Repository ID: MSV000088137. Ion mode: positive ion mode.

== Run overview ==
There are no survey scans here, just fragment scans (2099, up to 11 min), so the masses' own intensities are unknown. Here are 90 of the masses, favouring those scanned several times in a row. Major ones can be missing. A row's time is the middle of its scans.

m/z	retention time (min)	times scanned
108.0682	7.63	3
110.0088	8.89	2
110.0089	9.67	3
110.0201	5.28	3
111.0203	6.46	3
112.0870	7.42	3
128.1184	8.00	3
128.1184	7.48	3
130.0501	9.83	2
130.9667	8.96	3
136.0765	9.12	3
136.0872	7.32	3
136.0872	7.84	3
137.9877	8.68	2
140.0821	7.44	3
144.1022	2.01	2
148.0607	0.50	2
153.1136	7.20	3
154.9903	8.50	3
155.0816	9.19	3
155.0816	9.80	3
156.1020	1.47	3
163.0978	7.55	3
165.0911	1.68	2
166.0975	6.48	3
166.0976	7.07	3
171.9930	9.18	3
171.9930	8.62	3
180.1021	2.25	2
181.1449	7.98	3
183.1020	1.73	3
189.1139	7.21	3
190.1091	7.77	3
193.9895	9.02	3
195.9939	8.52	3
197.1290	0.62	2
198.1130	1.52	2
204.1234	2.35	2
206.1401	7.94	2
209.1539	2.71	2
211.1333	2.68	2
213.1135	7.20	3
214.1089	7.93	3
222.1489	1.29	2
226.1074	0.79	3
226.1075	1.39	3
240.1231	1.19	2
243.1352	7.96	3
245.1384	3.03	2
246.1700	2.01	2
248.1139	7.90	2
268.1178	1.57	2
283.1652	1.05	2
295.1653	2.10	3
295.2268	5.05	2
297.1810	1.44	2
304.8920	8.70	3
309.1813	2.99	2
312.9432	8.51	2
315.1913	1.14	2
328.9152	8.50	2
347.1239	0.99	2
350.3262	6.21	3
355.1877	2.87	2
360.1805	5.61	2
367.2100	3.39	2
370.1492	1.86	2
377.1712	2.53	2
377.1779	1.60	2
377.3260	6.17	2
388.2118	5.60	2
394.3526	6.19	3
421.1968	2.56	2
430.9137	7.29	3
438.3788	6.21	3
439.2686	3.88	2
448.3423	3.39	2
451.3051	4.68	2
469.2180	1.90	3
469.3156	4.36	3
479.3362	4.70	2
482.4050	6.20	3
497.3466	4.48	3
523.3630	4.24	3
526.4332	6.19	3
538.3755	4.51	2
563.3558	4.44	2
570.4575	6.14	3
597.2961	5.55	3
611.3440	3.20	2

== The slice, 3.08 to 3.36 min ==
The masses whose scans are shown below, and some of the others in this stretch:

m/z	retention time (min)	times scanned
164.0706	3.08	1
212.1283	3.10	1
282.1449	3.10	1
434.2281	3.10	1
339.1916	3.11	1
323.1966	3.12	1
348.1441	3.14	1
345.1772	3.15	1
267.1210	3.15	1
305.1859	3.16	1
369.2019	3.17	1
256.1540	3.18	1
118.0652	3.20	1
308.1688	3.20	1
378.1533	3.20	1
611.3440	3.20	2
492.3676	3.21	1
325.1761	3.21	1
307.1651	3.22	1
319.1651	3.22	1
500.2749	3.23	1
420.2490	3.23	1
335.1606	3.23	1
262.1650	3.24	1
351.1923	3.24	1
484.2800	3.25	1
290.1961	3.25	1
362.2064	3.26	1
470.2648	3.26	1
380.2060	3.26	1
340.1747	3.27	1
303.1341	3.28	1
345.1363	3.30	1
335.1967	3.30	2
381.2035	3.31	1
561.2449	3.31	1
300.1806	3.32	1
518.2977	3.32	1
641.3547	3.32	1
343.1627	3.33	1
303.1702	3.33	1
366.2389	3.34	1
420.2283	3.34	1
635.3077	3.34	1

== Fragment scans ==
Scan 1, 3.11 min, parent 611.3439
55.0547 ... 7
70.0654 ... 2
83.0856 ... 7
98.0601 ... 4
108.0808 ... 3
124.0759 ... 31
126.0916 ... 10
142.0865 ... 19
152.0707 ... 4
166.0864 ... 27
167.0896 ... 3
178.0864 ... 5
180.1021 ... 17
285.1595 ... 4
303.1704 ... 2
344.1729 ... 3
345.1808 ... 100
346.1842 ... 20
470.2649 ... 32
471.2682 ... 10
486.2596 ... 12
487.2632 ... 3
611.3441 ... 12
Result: Likely formula C33H46N4O7 ([M+H]+, ion C33H47N4O7+). Confidence 0.86. Likely class: Tetrapyrroles and derivatives.
Peaks: 611.3441 precursor; 486.2596 C26H36N3O6+; 470.2649 C26H36N3O5+; 345.1808 C19H25N2O4+; 180.1021 C10H14NO2+; 178.0864 C10H12NO2+; 166.0864 C9H12NO2+; 152.0707 C8H10NO2+; 142.0865 C7H12NO2+; 126.0916 C7H12NO+; 124.0759 C7H10NO+; 83.0856 C6H11+; 55.0547 C4H7+
Possible structures for C33H46N4O7 [M+H]+ (probability): CCC1C(C=C2NC(Cc3[nH]c(CC4NC(=O)C(C(C)O)=C4C)c(C)c3CCC(=O)O)=C(CCC(=O)O)C2C)NC(=O)C1C: 0.09; CCC1C(CC2=NC(Cc3[nH]c(CC4NC(=O)C(CCO)=C4C)c(C)c3CCC(=O)O)C(CCC(=O)O)=C2C)NC(=O)C1C (in silico): 0.07; CCC1=C(C)C(Cc2[nH]c(Cc3[nH]c(CC4NC(=O)C(C)C4CCO)c(C)c3CCC(=O)O)c(CCC(=O)O)c2C)NC1=O (in silico): 0.04; not listed: 0.80

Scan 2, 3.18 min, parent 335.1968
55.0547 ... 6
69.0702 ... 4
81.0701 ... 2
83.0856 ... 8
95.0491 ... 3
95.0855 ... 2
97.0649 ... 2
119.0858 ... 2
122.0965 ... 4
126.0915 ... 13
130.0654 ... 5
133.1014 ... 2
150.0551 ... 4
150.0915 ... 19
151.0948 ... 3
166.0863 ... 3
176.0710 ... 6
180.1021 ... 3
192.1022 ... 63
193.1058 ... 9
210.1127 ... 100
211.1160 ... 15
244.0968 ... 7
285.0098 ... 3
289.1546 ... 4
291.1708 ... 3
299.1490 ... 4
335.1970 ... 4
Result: Tentative composition C19H23N6+. A better scan would help confirm this. Some main peaks are unassigned, so the spectrum may be mixed.

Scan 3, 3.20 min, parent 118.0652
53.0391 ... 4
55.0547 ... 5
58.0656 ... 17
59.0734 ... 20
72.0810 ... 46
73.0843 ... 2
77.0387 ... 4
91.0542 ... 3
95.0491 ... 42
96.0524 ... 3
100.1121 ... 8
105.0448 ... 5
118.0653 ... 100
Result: Composition C8H8N+; not identified further.

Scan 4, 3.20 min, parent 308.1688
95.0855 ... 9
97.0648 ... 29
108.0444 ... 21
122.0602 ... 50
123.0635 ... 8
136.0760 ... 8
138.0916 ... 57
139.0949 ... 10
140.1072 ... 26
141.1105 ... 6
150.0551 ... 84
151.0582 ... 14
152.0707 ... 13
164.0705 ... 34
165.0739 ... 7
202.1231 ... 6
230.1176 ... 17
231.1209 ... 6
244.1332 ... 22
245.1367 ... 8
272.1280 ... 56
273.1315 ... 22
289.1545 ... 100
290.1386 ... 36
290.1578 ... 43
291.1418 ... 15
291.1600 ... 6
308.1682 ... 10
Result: Composition C16H23N2O4+; not identified further. The selected precursor is its M+1 isotope peak. Confidence 0.92.

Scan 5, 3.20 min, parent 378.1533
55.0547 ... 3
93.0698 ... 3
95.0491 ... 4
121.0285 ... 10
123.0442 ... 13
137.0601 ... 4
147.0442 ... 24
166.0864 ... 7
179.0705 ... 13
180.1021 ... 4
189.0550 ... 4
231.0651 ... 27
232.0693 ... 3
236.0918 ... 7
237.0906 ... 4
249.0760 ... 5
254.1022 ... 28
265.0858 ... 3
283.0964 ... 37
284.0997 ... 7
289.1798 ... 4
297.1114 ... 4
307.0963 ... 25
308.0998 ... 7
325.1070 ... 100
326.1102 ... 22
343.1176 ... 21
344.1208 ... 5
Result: Composition C19H24NO7+; not identified further. Confidence 0.95.
Peaks: 343.1176 C19H19O6+; 325.1070 C19H17O5+; 307.0963 C19H15O4+; 283.0964 C17H15O4+; 254.1022 C12H16NO5+; 249.0760 C13H13O5+; 237.0906 C16H13O2+; 236.0918 C12H14NO4+; 231.0651 C13H11O4+; 179.0705 C10H11O3+; 166.0864 C9H12NO2+; 147.0442 C9H7O2+; 137.0601 C8H9O2+; 123.0442 C7H7O2+; 121.0285 C7H5O2+

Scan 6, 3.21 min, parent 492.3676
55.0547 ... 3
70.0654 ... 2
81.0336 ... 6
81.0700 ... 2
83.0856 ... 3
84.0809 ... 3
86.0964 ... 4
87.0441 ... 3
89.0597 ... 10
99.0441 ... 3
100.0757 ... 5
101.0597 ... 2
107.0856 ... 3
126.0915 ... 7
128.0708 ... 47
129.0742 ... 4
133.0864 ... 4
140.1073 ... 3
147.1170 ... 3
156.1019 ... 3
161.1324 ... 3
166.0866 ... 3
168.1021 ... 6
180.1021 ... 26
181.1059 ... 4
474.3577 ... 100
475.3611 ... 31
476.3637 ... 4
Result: Tentative composition C29H50NO5+. Confidence 0.82.
Peaks: 474.3577 C29H48NO4+; 180.1021 C10H14NO2+; 168.1021 C9H14NO2+; 128.0708 C6H10NO2+; 126.0915 C7H12NO+; 100.0757 C5H10NO+; 81.0336 C5H5O+

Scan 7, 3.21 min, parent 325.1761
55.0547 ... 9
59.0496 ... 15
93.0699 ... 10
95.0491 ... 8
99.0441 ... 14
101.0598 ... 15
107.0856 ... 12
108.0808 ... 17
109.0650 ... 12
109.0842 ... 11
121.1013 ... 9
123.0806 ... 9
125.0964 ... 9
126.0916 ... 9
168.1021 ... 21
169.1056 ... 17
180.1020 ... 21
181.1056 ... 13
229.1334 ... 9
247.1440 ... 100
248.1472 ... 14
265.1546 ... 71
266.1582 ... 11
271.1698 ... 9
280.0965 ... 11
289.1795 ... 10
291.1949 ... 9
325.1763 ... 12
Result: Tentative composition C16H25N2O5+. Another ion of the same compound would help confirm this. Confidence 0.85.
Peaks: 325.1763 precursor; 265.1546 C14H21N2O3+; 247.1440 C14H19N2O2+; 229.1334 C14H17N2O+; 180.1020 C10H14NO2+; 168.1021 C9H14NO2+; 126.0916 C7H12NO+; 125.0964 C8H13O+; 123.0806 C8H11O+; 121.1013 C9H13+; 109.0650 C7H9O+; 108.0808 C7H10N+; 107.0856 C8H11+; 101.0598 C5H9O2+; 99.0441 C5H7O2+; 95.0491 C6H7O+; 93.0699 C7H9+; 59.0496 C3H7O+; 55.0547 C4H7+

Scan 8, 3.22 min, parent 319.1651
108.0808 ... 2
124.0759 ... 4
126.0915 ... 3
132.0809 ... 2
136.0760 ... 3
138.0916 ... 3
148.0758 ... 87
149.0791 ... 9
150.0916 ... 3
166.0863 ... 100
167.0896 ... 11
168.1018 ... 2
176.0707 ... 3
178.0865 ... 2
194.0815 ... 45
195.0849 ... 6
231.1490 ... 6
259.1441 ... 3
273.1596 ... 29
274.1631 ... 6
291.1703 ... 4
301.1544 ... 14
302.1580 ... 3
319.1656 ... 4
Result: Likely formula C17H22N2O4 ([M+H]+, ion C17H23N2O4+). Confidence 0.96.
Peaks: 319.1656 precursor; 301.1544 C17H21N2O3+; 273.1596 C16H21N2O2+; 231.1490 C14H19N2O+; 194.0815 C10H12NO3+; 166.0863 C9H12NO2+; 148.0758 C9H10NO+; 124.0759 C7H10NO+

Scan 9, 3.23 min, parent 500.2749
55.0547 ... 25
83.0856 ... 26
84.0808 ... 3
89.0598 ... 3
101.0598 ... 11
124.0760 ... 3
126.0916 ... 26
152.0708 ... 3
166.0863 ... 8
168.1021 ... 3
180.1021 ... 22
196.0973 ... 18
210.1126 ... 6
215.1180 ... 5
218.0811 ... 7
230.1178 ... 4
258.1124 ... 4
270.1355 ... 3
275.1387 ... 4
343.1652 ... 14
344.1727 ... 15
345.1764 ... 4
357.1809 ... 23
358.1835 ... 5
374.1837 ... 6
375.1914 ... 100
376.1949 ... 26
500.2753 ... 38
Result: Fragments with one fitting formula: 126.0916 C7H12NO+, 101.0598 C5H9O2+, 83.0856 C6H11+, 55.0547 C4H7+. Ranked ion formulas (unconfirmed): C23H44NNaO7P+, score 0.21. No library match.

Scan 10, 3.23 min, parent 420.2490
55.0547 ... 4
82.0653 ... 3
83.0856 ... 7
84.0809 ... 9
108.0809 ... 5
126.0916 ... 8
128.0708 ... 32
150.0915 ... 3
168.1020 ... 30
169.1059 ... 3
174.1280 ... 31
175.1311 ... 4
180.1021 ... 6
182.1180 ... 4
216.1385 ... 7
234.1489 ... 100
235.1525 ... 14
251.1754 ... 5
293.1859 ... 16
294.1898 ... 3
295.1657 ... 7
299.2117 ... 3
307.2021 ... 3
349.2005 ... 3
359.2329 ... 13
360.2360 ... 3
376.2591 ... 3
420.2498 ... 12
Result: Tentative composition C22H34N3O5+. Confidence 0.76.
Peaks: 420.2498 precursor; 359.2329 C21H31N2O3+; 295.1657 C15H23N2O4+; 293.1859 C16H25N2O3+; 251.1754 C14H23N2O2+; 234.1489 C14H20NO2+; 216.1385 C14H18NO+; 180.1021 C10H14NO2+; 174.1280 C12H16N+; 168.1020 C9H14NO2+; 128.0708 C6H10NO2+; 126.0916 C7H12NO+; 108.0809 C7H10N+; 84.0809 C5H10N+; 83.0856 C6H11+; 55.0547 C4H7+

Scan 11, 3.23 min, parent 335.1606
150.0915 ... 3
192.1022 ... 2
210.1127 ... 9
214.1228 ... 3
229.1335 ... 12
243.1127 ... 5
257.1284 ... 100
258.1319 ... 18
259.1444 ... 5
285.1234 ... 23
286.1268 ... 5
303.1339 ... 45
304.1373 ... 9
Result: Likely formula C17H22N2O5 ([M+H]+, ion C17H23N2O5+). Confidence 0.99.
Peaks: 303.1339 C16H19N2O4+; 285.1234 C16H17N2O3+; 259.1444 C15H19N2O2+; 257.1284 C15H17N2O2+; 243.1127 C14H15N2O2+; 229.1335 C14H17N2O+; 210.1127 C11H16NO3+

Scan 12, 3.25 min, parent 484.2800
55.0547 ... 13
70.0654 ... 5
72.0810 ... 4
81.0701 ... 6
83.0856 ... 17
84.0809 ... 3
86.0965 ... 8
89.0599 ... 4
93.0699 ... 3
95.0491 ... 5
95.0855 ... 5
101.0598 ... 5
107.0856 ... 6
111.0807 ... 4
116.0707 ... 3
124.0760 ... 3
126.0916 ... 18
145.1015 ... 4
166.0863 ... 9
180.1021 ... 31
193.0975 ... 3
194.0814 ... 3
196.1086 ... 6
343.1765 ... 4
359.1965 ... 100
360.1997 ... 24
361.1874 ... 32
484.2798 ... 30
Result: Tentative composition C27H38N3O5+. A better scan would help confirm this. Confidence 0.70.
Peaks: 484.2798 precursor; 361.1874 C20H27NO5+•; 359.1965 C20H27N2O4+; 196.1086 C9H14N3O2+; 180.1021 C10H14NO2+; 166.0863 C9H12NO2+; 126.0916 C7H12NO+; 107.0856 C8H11+; 101.0598 C5H9O2+; 95.0855 C7H11+; 95.0491 C6H7O+; 86.0965 C5H12N+; 83.0856 C6H11+; 81.0701 C6H9+; 70.0654 C4H8N+; 55.0547 C4H7+
Possible structures for C27H37N3O5 [M+H]+ (probability): CC(=O)NCCCCN(CCCNC(=O)CCc1ccc(O)cc1)C(=O)CCc1ccc(O)cc1: 0.40; not listed: 0.60

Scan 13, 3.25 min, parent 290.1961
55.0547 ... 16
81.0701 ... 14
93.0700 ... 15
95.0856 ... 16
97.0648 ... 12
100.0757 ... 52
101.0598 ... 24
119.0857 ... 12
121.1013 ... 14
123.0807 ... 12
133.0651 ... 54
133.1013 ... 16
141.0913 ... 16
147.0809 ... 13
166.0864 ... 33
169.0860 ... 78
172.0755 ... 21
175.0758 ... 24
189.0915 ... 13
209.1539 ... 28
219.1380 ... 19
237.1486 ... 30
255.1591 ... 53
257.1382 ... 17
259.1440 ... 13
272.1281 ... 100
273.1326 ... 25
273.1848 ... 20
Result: Tentative composition C14H28NO5+. A better scan would help confirm this. Confidence 0.80.
Peaks: 255.1591 C14H23O4+; 237.1486 C14H21O3+; 219.1380 C14H19O2+; 209.1539 C13H21O2+; 147.0809 C10H11O+; 141.0913 C8H13O2+; 133.1013 C10H13+; 133.0651 C9H9O+; 123.0807 C8H11O+; 121.1013 C9H13+; 119.0857 C9H11+; 101.0598 C5H9O2+; 97.0648 C6H9O+; 95.0856 C7H11+; 93.0700 C7H9+; 81.0701 C6H9+; 55.0547 C4H7+

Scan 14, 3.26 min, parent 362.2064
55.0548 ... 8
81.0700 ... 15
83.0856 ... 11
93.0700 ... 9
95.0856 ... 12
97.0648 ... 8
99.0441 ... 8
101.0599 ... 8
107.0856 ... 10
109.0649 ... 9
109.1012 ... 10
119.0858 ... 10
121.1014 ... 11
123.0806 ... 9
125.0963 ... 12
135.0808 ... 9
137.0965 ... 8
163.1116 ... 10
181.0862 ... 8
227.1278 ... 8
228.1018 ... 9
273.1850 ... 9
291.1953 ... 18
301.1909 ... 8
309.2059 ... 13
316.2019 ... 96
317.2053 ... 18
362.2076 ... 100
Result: Precursor loses CH2O2 to 316.2019. Fragments with one fitting formula: 137.0965 C9H13O+, 135.0808 C9H11O+, 125.0963 C8H13O+, 123.0806 C8H11O+, 121.1014 C9H13+, 119.0858 C9H11+, 109.1012 C8H13+, 109.0649 C7H9O+, 107.0856 C8H11+, 101.0599 C5H9O2+, 99.0441 C5H7O2+, 97.0648 C6H9O+, 95.0856 C7H11+, 93.0700 C7H9+, 83.0856 C6H11+, 81.0700 C6H9+, 55.0548 C4H7+. Ranked ion formulas (unconfirmed): C19H28N3O4+, score 0.34. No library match.

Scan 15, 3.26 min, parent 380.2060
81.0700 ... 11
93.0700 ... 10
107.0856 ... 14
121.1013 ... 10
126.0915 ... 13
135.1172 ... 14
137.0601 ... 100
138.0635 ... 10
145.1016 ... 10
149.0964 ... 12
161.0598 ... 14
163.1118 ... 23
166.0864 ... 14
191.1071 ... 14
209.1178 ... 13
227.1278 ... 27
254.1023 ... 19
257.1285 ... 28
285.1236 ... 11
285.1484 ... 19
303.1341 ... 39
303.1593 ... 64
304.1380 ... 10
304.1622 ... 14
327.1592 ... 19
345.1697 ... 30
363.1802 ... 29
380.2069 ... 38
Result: Precursor loses NH3 to 363.1802, H2O + NH3 to 345.1697. Fragments with one fitting formula: 163.1118 C11H15O+, 149.0964 C10H13O+, 145.1016 C11H13+, 135.1172 C10H15+, 126.0915 C7H12NO+, 121.1013 C9H13+, 107.0856 C8H11+, 93.0700 C7H9+, 81.0700 C6H9+. No formula scored well. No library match.

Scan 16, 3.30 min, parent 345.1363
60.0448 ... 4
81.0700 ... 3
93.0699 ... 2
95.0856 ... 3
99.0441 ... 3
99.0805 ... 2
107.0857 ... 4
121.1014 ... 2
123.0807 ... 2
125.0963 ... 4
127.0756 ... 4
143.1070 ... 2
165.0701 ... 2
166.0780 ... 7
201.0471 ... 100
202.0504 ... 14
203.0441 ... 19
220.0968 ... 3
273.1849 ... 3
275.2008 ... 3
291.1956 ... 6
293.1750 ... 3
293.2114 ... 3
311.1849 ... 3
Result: Likely formula C19H21ClN2O2 ([M+H]+, ion C19H22ClN2O2+). Confidence 0.79. Likely class: Benzene and substituted derivatives.
Peaks: 201.0471 C13H10Cl+; 125.0963 C8H13O+
Possible structures for C19H21ClN2O2 [M+H]+ (probability): De(carboxymethoxy) cetirizine acetic acid, O=C(O)CN1CCN(C(c2ccccc2)c2ccc(Cl)cc2)CC1: 0.54; not listed: 0.46

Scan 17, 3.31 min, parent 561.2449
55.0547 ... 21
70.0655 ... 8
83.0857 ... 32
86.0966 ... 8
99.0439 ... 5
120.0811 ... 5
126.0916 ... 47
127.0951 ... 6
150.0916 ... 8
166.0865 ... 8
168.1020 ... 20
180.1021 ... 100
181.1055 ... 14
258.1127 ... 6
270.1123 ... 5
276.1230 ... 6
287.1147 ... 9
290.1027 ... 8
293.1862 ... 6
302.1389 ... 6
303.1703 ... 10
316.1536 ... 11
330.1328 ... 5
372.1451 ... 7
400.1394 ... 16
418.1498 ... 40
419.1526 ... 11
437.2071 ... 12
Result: Fragments with one fitting formula: 150.0916 C9H12NO+, 126.0916 C7H12NO+, 120.0811 C8H10N+, 86.0966 C5H12N+, 83.0857 C6H11+, 70.0655 C4H8N+, 55.0547 C4H7+. Ranked ion formulas (unconfirmed): C28H37N2O10+, score 0.23. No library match.

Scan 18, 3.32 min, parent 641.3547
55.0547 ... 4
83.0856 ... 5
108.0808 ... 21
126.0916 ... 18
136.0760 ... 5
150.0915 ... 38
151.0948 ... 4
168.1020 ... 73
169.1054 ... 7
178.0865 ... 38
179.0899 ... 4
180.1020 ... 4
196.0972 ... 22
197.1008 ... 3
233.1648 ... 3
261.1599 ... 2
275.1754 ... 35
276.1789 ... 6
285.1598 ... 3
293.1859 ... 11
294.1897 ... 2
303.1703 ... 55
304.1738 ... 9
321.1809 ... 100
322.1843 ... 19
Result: Composition C34H49N4O8+; not identified further. Another ion of the same compound would help confirm this. Confidence 0.94.
Peaks: 321.1809 C17H25N2O4+; 303.1703 C17H23N2O3+; 293.1859 C16H25N2O3+; 275.1754 C16H23N2O2+; 196.0972 C10H14NO3+; 180.1020 C10H14NO2+; 178.0865 C10H12NO2+; 168.1020 C9H14NO2+; 150.0915 C9H12NO+; 136.0760 C8H10NO+; 126.0916 C7H12NO+; 108.0808 C7H10N+; 83.0856 C6H11+

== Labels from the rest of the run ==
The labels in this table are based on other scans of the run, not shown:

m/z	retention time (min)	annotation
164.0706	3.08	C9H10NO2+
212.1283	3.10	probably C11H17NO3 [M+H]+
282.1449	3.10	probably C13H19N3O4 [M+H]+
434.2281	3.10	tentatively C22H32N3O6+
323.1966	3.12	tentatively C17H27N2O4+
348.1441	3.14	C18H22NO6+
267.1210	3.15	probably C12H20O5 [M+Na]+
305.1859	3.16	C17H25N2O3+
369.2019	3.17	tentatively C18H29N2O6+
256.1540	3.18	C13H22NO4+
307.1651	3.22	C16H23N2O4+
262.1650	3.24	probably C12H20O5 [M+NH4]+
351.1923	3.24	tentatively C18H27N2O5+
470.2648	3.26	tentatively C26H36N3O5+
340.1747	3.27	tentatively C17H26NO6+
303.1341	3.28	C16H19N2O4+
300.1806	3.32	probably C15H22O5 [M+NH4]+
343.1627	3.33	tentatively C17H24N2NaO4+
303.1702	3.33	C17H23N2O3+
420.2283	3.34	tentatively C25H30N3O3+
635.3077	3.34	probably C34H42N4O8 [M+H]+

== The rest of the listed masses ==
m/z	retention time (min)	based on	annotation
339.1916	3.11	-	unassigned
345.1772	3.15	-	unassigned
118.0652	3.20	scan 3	probably C8H8N+
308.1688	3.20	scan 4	perhaps an isotope peak of C16H23N2O4+
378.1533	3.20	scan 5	C19H24NO7+
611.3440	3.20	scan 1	probably C33H46N4O7 [M+H]+
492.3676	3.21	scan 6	tentatively C29H50NO5+
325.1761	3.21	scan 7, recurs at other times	tentatively C16H25N2O5+ (perhaps background, or a peak's tail)
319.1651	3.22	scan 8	probably C17H22N2O4 [M+H]+
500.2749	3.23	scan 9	unassigned
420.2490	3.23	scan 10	tentatively C22H34N3O5+
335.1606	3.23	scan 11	probably C17H22N2O5 [M+H]+
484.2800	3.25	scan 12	tentatively C27H38N3O5+
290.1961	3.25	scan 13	tentatively C14H28NO5+
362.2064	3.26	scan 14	unassigned
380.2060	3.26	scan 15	unassigned
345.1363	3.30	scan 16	probably C19H21ClN2O2 [M+H]+
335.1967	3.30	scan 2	tentatively C19H23N6+ (the spectrum may be mixed)
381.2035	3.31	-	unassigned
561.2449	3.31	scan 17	unassigned
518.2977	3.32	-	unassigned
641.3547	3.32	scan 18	probably C34H49N4O8+
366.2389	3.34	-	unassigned